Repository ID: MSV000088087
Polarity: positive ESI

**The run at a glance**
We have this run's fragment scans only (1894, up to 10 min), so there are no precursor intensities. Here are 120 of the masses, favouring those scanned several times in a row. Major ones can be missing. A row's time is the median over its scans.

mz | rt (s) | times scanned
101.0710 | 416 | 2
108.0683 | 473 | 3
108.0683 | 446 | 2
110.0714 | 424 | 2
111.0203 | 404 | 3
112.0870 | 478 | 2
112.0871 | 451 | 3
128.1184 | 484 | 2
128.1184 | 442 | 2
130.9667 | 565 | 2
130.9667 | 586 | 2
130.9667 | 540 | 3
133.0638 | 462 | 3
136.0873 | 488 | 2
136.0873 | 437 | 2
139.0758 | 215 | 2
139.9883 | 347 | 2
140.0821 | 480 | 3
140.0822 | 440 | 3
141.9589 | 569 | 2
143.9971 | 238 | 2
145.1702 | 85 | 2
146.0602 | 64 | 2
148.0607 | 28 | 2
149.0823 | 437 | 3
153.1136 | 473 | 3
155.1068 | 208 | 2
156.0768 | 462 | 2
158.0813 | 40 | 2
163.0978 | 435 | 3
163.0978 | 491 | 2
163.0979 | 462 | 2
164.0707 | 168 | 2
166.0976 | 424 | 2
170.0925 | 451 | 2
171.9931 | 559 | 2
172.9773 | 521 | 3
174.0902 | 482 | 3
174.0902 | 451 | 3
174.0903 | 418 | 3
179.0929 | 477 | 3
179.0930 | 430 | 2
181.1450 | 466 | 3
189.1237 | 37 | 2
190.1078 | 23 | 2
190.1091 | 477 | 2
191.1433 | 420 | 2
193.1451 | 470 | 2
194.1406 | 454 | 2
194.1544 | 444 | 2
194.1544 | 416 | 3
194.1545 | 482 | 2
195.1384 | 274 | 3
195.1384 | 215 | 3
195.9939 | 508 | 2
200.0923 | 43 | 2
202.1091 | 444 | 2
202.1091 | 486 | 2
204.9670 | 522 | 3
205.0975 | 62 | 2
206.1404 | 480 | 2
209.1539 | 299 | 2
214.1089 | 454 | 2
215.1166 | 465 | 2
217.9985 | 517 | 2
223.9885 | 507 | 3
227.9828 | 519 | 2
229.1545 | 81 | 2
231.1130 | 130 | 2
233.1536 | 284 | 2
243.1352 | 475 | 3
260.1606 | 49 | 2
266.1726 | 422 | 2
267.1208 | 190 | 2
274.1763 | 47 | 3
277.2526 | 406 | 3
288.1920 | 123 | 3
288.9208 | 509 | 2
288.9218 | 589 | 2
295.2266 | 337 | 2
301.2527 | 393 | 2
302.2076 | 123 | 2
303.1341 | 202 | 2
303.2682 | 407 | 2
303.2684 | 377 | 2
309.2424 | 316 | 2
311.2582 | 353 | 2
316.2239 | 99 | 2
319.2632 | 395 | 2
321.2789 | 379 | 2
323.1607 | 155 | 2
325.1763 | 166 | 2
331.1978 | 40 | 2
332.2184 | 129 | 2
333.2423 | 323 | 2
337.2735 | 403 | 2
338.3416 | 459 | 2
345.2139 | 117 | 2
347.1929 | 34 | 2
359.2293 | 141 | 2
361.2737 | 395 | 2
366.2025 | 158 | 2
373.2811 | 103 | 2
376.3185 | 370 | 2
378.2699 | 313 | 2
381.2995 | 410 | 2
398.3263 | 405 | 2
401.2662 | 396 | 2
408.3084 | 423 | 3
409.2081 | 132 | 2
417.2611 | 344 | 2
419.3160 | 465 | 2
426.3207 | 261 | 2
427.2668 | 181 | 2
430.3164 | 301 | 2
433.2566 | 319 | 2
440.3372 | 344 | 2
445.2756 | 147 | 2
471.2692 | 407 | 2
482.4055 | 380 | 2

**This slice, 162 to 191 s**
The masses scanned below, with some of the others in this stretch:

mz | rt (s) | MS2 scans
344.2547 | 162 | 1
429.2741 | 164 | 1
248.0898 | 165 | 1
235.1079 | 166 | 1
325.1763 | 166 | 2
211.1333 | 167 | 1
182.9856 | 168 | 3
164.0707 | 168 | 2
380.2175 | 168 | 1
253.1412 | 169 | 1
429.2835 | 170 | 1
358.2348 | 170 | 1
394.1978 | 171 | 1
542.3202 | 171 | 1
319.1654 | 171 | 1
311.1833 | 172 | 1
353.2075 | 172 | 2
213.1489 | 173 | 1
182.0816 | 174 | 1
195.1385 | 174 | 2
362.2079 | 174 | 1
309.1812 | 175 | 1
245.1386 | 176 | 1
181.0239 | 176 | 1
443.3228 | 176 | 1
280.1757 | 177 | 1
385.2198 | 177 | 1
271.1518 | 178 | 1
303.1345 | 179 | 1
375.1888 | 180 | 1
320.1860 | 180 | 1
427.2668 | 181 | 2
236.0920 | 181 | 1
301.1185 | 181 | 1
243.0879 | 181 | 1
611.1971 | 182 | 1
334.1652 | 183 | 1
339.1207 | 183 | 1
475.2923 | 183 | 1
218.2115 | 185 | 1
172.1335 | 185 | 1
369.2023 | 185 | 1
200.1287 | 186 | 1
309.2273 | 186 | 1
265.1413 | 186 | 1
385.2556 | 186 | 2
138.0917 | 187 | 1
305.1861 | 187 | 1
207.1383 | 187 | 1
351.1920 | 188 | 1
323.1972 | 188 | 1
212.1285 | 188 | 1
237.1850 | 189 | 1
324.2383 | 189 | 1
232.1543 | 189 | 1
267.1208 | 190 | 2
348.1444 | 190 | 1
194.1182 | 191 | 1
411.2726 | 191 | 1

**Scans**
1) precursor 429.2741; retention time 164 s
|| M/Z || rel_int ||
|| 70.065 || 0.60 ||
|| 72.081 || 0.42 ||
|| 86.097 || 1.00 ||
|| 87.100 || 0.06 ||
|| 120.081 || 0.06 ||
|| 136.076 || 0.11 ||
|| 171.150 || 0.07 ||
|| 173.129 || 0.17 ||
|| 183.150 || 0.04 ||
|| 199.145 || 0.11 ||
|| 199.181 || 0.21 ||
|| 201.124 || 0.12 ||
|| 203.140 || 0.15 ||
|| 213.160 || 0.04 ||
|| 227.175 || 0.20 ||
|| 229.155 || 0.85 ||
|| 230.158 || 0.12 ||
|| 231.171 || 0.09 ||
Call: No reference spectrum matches. Formula candidates: C25H37N2O4+ 0.37. Fragments with one fitting formula: 173.129 C8H17N2O2+, 171.150 C9H19N2O+, 136.076 C8H10NO+, 120.081 C8H10N+, 86.097 C5H12N+, 72.081 C4H10N+, 70.065 C4H8N+.

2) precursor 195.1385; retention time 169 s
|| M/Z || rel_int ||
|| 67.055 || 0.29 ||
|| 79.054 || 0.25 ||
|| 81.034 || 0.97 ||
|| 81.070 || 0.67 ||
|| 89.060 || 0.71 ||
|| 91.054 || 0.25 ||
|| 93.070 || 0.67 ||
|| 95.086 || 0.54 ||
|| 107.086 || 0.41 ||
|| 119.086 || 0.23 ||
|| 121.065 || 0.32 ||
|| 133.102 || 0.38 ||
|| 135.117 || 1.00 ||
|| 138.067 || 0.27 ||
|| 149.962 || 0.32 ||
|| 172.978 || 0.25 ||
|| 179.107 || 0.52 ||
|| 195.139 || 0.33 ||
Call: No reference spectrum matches. No formula scored well. Neutral losses: C2H4O2 to 135.117. Fragments with one fitting formula: 138.067 C6H8N3O+, 135.117 C10H15+, 133.102 C10H13+, 121.065 C8H9O+, 119.086 C9H11+, 107.086 C8H11+, 95.086 C7H11+, 93.070 C7H9+, 91.054 C7H7+, 89.060 C4H9O2+, 81.070 C6H9+, 81.034 C5H5O+, 79.054 C6H7+, 67.055 C5H7+.

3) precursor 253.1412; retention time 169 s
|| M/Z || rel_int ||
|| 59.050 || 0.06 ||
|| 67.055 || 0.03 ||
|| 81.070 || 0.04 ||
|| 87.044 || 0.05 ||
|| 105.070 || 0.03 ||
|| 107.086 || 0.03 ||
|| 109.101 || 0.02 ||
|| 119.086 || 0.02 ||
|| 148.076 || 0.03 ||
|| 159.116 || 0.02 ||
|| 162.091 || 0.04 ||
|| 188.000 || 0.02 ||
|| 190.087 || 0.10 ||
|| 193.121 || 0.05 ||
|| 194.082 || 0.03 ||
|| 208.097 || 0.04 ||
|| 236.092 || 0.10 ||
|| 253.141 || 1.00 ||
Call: Best ion formula, uncertain: C12H22NaO4+. This ion alone may not settle the call.

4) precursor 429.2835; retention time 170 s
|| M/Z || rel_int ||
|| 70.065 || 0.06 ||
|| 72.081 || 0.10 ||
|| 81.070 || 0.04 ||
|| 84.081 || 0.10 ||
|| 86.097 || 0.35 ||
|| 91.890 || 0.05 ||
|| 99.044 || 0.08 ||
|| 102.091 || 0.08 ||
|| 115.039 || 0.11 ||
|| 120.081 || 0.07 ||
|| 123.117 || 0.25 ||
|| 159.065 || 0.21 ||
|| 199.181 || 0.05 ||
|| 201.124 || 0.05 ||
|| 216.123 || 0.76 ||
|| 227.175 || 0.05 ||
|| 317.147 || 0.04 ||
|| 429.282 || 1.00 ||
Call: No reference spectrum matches. No formula scored well. Fragments with one fitting formula: 159.065 C7H11O4+, 123.117 C9H15+, 120.081 C8H10N+, 115.039 C5H7O3+, 102.091 C5H12NO+, 99.044 C5H7O2+, 86.097 C5H12N+, 84.081 C5H10N+, 81.070 C6H9+, 72.081 C4H10N+, 70.065 C4H8N+.

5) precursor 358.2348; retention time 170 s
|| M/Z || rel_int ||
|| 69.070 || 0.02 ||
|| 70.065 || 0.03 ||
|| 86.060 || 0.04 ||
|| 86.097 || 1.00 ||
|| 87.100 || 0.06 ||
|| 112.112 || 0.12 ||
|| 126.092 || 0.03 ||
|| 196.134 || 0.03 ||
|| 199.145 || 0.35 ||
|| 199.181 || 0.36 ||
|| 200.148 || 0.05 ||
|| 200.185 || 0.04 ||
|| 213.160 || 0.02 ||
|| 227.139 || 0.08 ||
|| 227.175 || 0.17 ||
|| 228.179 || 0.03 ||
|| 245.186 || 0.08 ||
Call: Best ion formula, uncertain: C17H32N3O5+. This scan alone may not settle the call.
Peaks:
- 245.186 C12H25N2O3+
- 227.175 C12H23N2O2+
- 227.139 C11H19N2O3+
- 199.181 C11H23N2O+
- 199.145 C10H19N2O2+
- 112.112 C7H14N+
- 86.097 C5H12N+
- 86.060 C4H8NO+

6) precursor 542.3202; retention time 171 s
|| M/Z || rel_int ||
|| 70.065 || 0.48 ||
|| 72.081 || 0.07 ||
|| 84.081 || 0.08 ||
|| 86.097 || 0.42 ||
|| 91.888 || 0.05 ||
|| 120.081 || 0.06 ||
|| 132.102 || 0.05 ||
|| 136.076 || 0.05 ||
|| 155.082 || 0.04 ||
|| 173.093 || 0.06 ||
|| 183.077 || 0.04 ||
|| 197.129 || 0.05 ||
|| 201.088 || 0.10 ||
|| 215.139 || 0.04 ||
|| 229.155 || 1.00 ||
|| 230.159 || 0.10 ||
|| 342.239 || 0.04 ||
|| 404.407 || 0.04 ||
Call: Likely formula C25H43N5O8 ([M+H]+, ion C25H44N5O8+).
Peaks:
- 342.239 C17H32N3O4+
- 229.155 C11H21N2O3+
- 201.088 C8H13N2O4+
- 197.129 C10H17N2O2+
- 183.077 C8H11N2O3+
- 173.093 C7H13N2O3+
- 155.082 C7H11N2O2+
- 136.076 C8H10NO+
- 132.102 C6H14NO2+
- 120.081 C8H10N+
- 86.097 C5H12N+
- 84.081 C5H10N+
- 72.081 C4H10N+
- 70.065 C4H8N+

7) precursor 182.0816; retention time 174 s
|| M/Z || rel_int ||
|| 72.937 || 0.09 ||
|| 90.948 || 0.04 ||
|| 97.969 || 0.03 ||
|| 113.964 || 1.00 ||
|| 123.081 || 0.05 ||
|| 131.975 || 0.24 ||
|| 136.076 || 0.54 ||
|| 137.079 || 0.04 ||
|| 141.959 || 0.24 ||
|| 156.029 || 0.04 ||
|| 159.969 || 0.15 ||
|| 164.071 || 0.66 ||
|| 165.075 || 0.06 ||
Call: Best ion formula, uncertain: C9H12NO3+. Some main peaks are unassigned, so the spectrum may be mixed.

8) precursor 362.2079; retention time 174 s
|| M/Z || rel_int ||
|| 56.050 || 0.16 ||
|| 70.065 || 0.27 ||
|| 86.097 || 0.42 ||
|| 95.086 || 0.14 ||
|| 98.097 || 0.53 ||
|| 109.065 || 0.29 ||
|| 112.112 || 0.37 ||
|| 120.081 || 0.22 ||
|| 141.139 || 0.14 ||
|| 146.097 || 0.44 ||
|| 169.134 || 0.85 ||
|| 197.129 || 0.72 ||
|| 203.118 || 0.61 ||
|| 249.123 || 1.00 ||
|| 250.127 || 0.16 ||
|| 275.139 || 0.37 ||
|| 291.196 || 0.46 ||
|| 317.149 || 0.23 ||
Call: Best ion formula, uncertain: C19H28N3O4+. This scan alone may not settle the call.
Peaks:
- 317.149 C17H21N2O4+ (C2H7N lost)
- 291.196 C18H27O3+ (CHN3O lost)
- 275.139 C15H19N2O3+ (C4H9NO lost)
- 249.123 C13H17N2O3+
- 203.118 C12H15N2O+
- 197.129 C10H17N2O2+
- 169.134 C9H17N2O+
- 146.097 C10H12N+
- 141.139 C8H17N2+
- 120.081 C8H10N+
- 112.112 C7H14N+
- 109.065 C7H9O+
- 98.097 C6H12N+
- 95.086 C7H11+
- 86.097 C5H12N+
- 70.065 C4H8N+
- 56.050 C3H6N+
Chance of each structure for C19H27N3O4 [M+H]+:
- Val-Pro-Phe, CC(C)C(N)C(=O)N1CCCC1C(=O)NC(Cc1ccccc1)C(=O)O 8%
- Pro-Val-Phe, CC(C)C(NC(=O)C1CCCN1)C(=O)NC(Cc1ccccc1)C(=O)O 5%
- something else 87%

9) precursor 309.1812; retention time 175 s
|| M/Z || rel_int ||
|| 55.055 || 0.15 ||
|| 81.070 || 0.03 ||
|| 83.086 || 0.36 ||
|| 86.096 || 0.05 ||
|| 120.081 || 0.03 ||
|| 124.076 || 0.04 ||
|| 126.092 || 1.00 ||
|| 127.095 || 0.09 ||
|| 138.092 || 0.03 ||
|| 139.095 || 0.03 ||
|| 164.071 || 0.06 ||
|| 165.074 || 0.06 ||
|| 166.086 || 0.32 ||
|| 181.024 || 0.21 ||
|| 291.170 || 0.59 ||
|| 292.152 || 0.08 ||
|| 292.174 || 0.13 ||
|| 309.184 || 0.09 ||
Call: Composition C16H25N2O4+; not identified further. This scan alone may not settle the call.
Peaks:
- 309.184 precursor
- 291.170 C16H23N2O3+ (H2O lost)
- 181.024 C7H5N2O4+
- 166.086 C9H12NO2+
- 164.071 C9H10NO2+
- 126.092 C7H12NO+
- 86.096 C5H12N+
- 83.086 C6H11+
- 55.055 C4H7+

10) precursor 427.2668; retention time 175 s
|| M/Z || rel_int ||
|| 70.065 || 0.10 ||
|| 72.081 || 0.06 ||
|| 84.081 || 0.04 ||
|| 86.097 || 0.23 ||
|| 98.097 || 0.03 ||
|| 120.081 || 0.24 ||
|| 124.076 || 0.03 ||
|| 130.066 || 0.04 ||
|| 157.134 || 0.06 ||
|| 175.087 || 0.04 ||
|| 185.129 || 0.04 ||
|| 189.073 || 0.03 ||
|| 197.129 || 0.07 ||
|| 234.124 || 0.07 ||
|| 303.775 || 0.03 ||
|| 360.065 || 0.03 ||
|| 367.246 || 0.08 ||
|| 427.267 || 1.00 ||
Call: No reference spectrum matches. Formula candidates: C19H35N6O5+ 0.24. Neutral losses: C2H4O2 to 367.246. Fragments with one fitting formula: 157.134 C8H17N2O+, 130.066 C9H8N+, 124.076 C7H10NO+, 120.081 C8H10N+, 98.097 C6H12N+, 86.097 C5H12N+, 84.081 C5H10N+, 72.081 C4H10N+, 70.065 C4H8N+.

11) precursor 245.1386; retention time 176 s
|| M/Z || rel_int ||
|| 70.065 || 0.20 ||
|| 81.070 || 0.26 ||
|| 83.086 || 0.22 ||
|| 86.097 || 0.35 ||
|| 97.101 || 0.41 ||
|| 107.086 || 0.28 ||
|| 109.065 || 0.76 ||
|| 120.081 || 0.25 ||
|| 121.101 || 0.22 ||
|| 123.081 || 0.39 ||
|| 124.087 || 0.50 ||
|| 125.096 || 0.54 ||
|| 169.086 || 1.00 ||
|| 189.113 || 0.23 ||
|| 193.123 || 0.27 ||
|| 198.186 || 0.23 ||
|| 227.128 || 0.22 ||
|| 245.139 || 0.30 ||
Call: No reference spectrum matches. No formula scored well. Neutral losses: H2O to 227.128, C6H10O5 to 83.086. Fragments with one fitting formula: 125.096 C8H13O+, 124.087 C6H10N3+, 123.081 C8H11O+, 121.101 C9H13+, 120.081 C8H10N+, 109.065 C7H9O+, 107.086 C8H11+, 97.101 C7H13+, 86.097 C5H12N+, 83.086 C6H11+, 81.070 C6H9+, 70.065 C4H8N+.

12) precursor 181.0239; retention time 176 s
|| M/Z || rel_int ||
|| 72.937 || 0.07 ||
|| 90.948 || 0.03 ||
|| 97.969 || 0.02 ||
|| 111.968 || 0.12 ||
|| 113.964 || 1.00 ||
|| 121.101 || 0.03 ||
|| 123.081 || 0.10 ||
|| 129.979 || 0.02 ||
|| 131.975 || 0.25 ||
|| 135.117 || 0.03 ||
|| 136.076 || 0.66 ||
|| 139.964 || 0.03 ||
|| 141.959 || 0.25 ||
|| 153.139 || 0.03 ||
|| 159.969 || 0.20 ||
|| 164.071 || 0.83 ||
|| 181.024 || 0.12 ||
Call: Likely inorganic or metal-containing ion.

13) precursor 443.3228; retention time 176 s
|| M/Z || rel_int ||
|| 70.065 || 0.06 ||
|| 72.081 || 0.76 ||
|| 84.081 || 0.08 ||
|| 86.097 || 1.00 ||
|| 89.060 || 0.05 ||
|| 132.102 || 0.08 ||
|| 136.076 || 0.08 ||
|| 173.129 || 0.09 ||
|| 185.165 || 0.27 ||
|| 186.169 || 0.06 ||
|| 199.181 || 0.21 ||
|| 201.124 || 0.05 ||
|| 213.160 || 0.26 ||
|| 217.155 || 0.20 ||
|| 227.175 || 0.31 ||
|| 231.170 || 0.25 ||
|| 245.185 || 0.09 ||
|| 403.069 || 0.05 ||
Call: Likely formula C22H42N4O5 ([M+H]+, ion C22H43N4O5+).
Peaks:
- 245.185 C12H25N2O3+
- 231.170 C11H23N2O3+
- 227.175 C12H23N2O2+
- 217.155 C10H21N2O3+
- 213.160 C11H21N2O2+
- 201.124 C9H17N2O3+
- 199.181 C11H23N2O+
- 185.165 C10H21N2O+
- 173.129 C8H17N2O2+
- 136.076 C8H10NO+
- 132.102 C6H14NO2+
- 86.097 C5H12N+
- 84.081 C5H10N+
- 72.081 C4H10N+
- 70.065 C4H8N+

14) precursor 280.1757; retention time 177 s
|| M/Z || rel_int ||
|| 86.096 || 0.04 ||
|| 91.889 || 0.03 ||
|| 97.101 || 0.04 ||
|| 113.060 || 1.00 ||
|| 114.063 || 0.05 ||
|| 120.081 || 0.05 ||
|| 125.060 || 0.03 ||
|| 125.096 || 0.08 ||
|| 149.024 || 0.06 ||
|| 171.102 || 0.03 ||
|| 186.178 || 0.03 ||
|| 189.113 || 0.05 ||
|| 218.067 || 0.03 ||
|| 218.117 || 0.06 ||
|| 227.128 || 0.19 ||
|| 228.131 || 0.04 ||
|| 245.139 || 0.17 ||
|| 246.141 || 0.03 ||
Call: Likely formula C12H22O6 ([M+NH4]+, ion C12H26NO6+).
Peaks:
- 245.139 C12H21O5+ (H2O + NH3 lost)
- 227.128 C12H19O4+ (2 H2O + NH3 lost)
- 189.113 C9H17O4+ (C3H9NO2 lost)
- 125.096 C8H13O+
- 113.060 C6H9O2+

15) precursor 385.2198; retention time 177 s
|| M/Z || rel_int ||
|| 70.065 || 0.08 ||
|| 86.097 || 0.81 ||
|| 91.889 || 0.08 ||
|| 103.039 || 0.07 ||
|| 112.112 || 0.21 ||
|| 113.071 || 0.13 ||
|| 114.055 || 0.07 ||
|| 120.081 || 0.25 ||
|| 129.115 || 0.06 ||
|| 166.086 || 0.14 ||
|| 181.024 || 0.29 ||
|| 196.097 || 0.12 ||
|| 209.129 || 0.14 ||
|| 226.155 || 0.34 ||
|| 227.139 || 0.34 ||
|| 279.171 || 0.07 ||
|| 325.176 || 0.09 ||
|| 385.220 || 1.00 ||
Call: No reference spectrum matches. Formula candidates: C16H29N6O5+ 0.35. Fragments with one fitting formula: 120.081 C8H10N+, 114.055 C5H8NO2+, 113.071 C5H9N2O+, 112.112 C7H14N+, 103.039 C4H7O3+, 86.097 C5H12N+, 70.065 C4H8N+.

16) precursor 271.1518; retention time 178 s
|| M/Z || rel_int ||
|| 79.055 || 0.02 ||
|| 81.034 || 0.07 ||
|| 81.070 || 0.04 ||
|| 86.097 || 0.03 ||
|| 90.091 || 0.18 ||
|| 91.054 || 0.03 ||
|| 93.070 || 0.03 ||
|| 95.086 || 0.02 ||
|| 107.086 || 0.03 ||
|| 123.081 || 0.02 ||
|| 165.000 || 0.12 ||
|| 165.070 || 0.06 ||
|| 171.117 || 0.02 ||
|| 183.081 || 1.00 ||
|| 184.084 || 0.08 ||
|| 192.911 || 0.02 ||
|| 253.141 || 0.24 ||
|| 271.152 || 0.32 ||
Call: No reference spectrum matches. No formula scored well. Neutral losses: H2O to 253.141. Fragments with one fitting formula: 90.091 C4H12NO+.

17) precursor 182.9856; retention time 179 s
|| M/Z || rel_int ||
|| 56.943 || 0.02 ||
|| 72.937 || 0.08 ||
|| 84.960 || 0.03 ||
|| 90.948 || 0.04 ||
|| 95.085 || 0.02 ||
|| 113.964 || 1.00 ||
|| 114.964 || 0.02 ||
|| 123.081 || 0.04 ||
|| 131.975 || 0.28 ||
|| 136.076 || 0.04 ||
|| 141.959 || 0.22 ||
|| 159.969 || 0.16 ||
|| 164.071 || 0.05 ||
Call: Likely inorganic or metal-containing ion.

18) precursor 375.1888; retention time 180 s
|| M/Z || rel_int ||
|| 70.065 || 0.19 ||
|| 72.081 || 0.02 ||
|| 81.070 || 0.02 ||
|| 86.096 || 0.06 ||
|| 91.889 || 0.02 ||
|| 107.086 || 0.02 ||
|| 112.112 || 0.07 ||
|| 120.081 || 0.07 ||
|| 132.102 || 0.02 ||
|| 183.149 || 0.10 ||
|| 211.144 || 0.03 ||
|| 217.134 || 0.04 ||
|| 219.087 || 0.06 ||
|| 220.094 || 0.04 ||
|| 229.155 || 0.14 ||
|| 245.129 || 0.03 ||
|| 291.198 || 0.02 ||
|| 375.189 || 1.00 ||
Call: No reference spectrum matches. No formula scored well. Fragments with one fitting formula: 132.102 C6H14NO2+, 120.081 C8H10N+, 112.112 C7H14N+, 107.086 C8H11+, 86.096 C5H12N+, 81.070 C6H9+, 72.081 C4H10N+, 70.065 C4H8N+.

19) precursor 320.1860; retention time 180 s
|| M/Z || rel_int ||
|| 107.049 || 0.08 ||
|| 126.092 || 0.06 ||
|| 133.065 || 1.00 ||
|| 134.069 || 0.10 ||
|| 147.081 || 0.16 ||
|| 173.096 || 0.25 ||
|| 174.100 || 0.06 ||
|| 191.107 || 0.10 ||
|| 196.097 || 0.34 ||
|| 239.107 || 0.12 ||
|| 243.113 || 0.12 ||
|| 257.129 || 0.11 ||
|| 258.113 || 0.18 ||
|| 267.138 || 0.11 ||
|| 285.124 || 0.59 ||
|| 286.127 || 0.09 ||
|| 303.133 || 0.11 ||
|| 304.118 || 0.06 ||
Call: Composition C18H26NO4+; not identified further.
Peaks:
- 267.138 C18H19O2+ (2 H2O + NH3 lost)
- 258.113 C15H16NO3+
- 239.107 C16H15O2+
- 196.097 C10H14NO3+
- 191.107 C12H15O2+
- 173.096 C12H13O+
- 147.081 C10H11O+
- 133.065 C9H9O+
- 107.049 C7H7O+

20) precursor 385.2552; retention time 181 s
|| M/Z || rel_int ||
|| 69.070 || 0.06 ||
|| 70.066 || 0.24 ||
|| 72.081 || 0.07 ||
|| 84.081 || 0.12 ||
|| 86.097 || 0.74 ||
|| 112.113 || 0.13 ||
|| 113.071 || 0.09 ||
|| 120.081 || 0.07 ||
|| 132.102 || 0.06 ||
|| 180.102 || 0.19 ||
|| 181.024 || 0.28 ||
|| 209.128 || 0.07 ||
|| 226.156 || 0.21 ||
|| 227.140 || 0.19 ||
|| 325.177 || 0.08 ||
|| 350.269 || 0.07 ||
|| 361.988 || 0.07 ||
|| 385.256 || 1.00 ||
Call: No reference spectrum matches. No formula scored well. Fragments with one fitting formula: 132.102 C6H14NO2+, 120.081 C8H10N+, 113.071 C5H9N2O+, 112.113 C7H14N+, 86.097 C5H12N+, 84.081 C5H10N+, 72.081 C4H10N+, 70.066 C4H8N+, 69.070 C5H9+.

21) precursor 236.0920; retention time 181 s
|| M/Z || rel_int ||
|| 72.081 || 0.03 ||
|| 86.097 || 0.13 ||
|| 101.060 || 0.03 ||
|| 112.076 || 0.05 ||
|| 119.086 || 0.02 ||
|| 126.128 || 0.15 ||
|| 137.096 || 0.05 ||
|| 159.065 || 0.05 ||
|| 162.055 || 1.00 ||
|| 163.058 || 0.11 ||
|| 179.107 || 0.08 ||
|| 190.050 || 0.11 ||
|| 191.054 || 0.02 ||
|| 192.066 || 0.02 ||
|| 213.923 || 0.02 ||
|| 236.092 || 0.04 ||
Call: Likely formula C12H13NO4 ([M+H]+, ion C12H14NO4+).
Peaks:
- 236.092 precursor
- 190.050 C10H8NO3+ (C2H6O lost)
- 162.055 C9H8NO2+ (C3H6O2 lost)
- 159.065 C7H11O4+ (C5H3N lost)
- 137.096 C9H13O+ (C3HNO3 lost)
- 112.076 C6H10NO+

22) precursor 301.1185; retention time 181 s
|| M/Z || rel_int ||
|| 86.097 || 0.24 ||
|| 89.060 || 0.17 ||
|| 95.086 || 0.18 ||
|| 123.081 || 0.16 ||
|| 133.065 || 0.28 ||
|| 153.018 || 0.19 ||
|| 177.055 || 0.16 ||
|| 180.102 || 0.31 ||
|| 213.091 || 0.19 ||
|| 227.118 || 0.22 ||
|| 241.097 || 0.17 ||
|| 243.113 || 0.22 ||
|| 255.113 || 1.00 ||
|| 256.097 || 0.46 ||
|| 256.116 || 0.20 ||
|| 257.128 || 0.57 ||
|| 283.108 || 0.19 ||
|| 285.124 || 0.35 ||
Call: Best ion formula, uncertain: C16H17N2O4+.
Peaks:
- 283.108 C16H15N2O3+ (H2O lost)
- 257.128 C15H17N2O2+ (CO2 lost)
- 256.097 C15H14NO3+ (CH3NO lost)
- 255.113 C15H15N2O2+ (CH2O2 lost)
- 243.113 C14H15N2O2+ (C2H2O2 lost)
- 241.097 C14H13N2O2+ (C2H4O2 lost)
- 227.118 C14H15N2O+ (C2H2O3 lost)
- 213.091 C14H13O2+ (C2H4N2O2 lost)
- 180.102 C10H14NO2+
- 177.055 C10H9O3+
- 153.018 C7H5O4+
- 133.065 C9H9O+
- 123.081 C8H11O+
- 95.086 C7H11+

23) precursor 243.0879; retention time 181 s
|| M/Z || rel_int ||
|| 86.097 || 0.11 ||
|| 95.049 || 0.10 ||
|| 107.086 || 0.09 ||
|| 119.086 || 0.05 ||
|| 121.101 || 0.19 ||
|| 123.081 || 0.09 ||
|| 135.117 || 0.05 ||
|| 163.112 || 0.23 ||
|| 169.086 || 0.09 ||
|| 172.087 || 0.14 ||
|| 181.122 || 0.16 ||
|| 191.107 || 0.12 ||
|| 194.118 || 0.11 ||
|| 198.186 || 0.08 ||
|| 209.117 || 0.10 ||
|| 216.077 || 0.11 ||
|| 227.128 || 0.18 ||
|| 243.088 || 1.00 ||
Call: Best ion formula, uncertain: C12H11N4O2+. This scan alone may not settle the call.

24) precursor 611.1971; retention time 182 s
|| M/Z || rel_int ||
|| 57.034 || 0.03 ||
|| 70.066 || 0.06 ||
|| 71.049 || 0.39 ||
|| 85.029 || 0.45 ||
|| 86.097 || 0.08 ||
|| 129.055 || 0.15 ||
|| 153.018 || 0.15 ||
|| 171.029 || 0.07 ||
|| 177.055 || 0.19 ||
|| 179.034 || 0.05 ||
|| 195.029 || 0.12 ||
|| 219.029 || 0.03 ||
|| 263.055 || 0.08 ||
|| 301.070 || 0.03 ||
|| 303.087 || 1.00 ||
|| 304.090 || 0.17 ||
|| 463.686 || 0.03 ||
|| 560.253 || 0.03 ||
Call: [M+H]+ of C28H34O15. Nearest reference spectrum Neohesperidin, COc1ccc(C2CC(=O)c3c(O)cc(OC4OC(CO)C(O)C(O)C4OC4OC(C)C(O)C(O)C4O)cc3O2)cc1O; the fit is partial, so an isomer is as likely. The isomer Hesperidin (COc1ccc(C2CC(=O)c3c(O)cc(OC4OC(COC5OC(C)C(O)C(O)C5O)C(O)C(O)C4O)cc3O2)cc1O) fits about as well.
Peaks:
- 303.087 C16H15O6+
- 263.055 C13H11O6+
- 219.029 C11H7O5+
- 195.029 C9H7O5+
- 179.034 C9H7O4+
- 177.055 C10H9O3+
- 171.029 C7H7O5+
- 153.018 C7H5O4+
- 129.055 C6H9O3+
- 85.029 C4H5O2+
- 71.049 C4H7O+
- 57.034 C3H5O+

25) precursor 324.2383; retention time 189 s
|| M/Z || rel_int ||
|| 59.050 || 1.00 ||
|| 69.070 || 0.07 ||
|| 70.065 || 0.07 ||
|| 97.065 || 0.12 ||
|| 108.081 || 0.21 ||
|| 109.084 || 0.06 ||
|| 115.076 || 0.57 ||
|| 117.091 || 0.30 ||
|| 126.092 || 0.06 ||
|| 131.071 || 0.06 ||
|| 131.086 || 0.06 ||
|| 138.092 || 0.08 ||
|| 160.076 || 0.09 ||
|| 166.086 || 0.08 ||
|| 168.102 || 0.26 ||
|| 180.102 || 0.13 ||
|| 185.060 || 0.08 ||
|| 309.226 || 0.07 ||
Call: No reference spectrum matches. Formula candidates: C15H34NO6+ 0.63. Assuming C15H34NO6+: assigned product ions: 168.102 C9H14NO2+, 166.086 C9H12NO2+, 131.086 C10H11+, 131.071 C6H11O3+, 117.091 C6H13O2+, 115.076 C6H11O2+, 97.065 C6H9O+, 69.070 C5H9+, 59.050 C3H7O+.

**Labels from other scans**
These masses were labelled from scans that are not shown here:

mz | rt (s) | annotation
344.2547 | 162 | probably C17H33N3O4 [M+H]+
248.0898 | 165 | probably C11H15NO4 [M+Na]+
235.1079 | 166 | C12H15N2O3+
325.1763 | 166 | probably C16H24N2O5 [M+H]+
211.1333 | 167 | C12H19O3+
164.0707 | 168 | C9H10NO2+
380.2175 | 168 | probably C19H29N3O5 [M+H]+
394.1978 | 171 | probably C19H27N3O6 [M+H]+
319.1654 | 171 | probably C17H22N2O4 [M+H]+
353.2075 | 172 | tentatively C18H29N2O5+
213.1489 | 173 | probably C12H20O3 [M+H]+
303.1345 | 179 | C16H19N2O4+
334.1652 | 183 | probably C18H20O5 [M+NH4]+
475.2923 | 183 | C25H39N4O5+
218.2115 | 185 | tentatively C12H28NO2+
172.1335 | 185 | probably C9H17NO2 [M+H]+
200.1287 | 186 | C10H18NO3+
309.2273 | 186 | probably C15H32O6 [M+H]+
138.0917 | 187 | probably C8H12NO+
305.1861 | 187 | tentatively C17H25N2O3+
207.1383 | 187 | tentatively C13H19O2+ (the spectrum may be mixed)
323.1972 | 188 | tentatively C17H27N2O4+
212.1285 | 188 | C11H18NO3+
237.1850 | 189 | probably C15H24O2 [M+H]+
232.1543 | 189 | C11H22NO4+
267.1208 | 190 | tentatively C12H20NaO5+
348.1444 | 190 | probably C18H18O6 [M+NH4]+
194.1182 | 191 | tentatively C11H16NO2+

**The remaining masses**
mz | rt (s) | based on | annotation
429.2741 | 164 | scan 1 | unknown
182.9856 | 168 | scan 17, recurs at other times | probably an inorganic or metal-containing ion (perhaps background, or a peak's tail)
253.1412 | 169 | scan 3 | tentatively C12H22NaO4+
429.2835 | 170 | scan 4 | unknown
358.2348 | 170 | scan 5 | tentatively C17H32N3O5+
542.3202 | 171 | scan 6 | probably C25H43N5O8 [M+H]+
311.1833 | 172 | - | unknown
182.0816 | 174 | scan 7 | tentatively C9H12NO3+ (the spectrum may be mixed)
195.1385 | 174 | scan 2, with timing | probably [M+H-H2O]+ of the molecule that gives 213.1489 (C12H20O3)
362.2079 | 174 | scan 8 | tentatively C19H28N3O4+
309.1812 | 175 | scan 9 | probably C16H25N2O4+
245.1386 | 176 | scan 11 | unknown
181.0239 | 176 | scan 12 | probably an inorganic or metal-containing ion
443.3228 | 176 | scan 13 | probably C22H42N4O5 [M+H]+
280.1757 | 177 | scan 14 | probably C12H22O6 [M+NH4]+
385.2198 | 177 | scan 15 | unknown
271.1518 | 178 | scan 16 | unknown
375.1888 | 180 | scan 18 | unknown
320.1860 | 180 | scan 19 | C18H26NO4+
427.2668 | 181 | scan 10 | unknown
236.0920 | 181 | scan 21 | probably C12H13NO4 [M+H]+
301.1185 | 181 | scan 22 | tentatively C16H17N2O4+
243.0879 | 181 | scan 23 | tentatively C12H11N4O2+
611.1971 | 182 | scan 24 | tentatively Neohesperidin or an isomer, C28H34O15 [M+H]+
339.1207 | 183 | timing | probably [M+Na]+ of the molecule that gives 334.1652 (C18H20O5)
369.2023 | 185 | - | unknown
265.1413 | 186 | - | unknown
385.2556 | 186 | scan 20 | unknown
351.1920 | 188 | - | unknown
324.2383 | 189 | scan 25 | unknown
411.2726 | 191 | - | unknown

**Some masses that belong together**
- At 173 s, 2 masses probably come from one molecule, C12H20O3: 213.1489 [M+H]+ and 195.1385 [M+H-H2O]+.
- At 183 s, 2 masses probably come from one molecule, C18H20O5: 334.1652 [M+NH4]+ and 339.1207 [M+Na]+.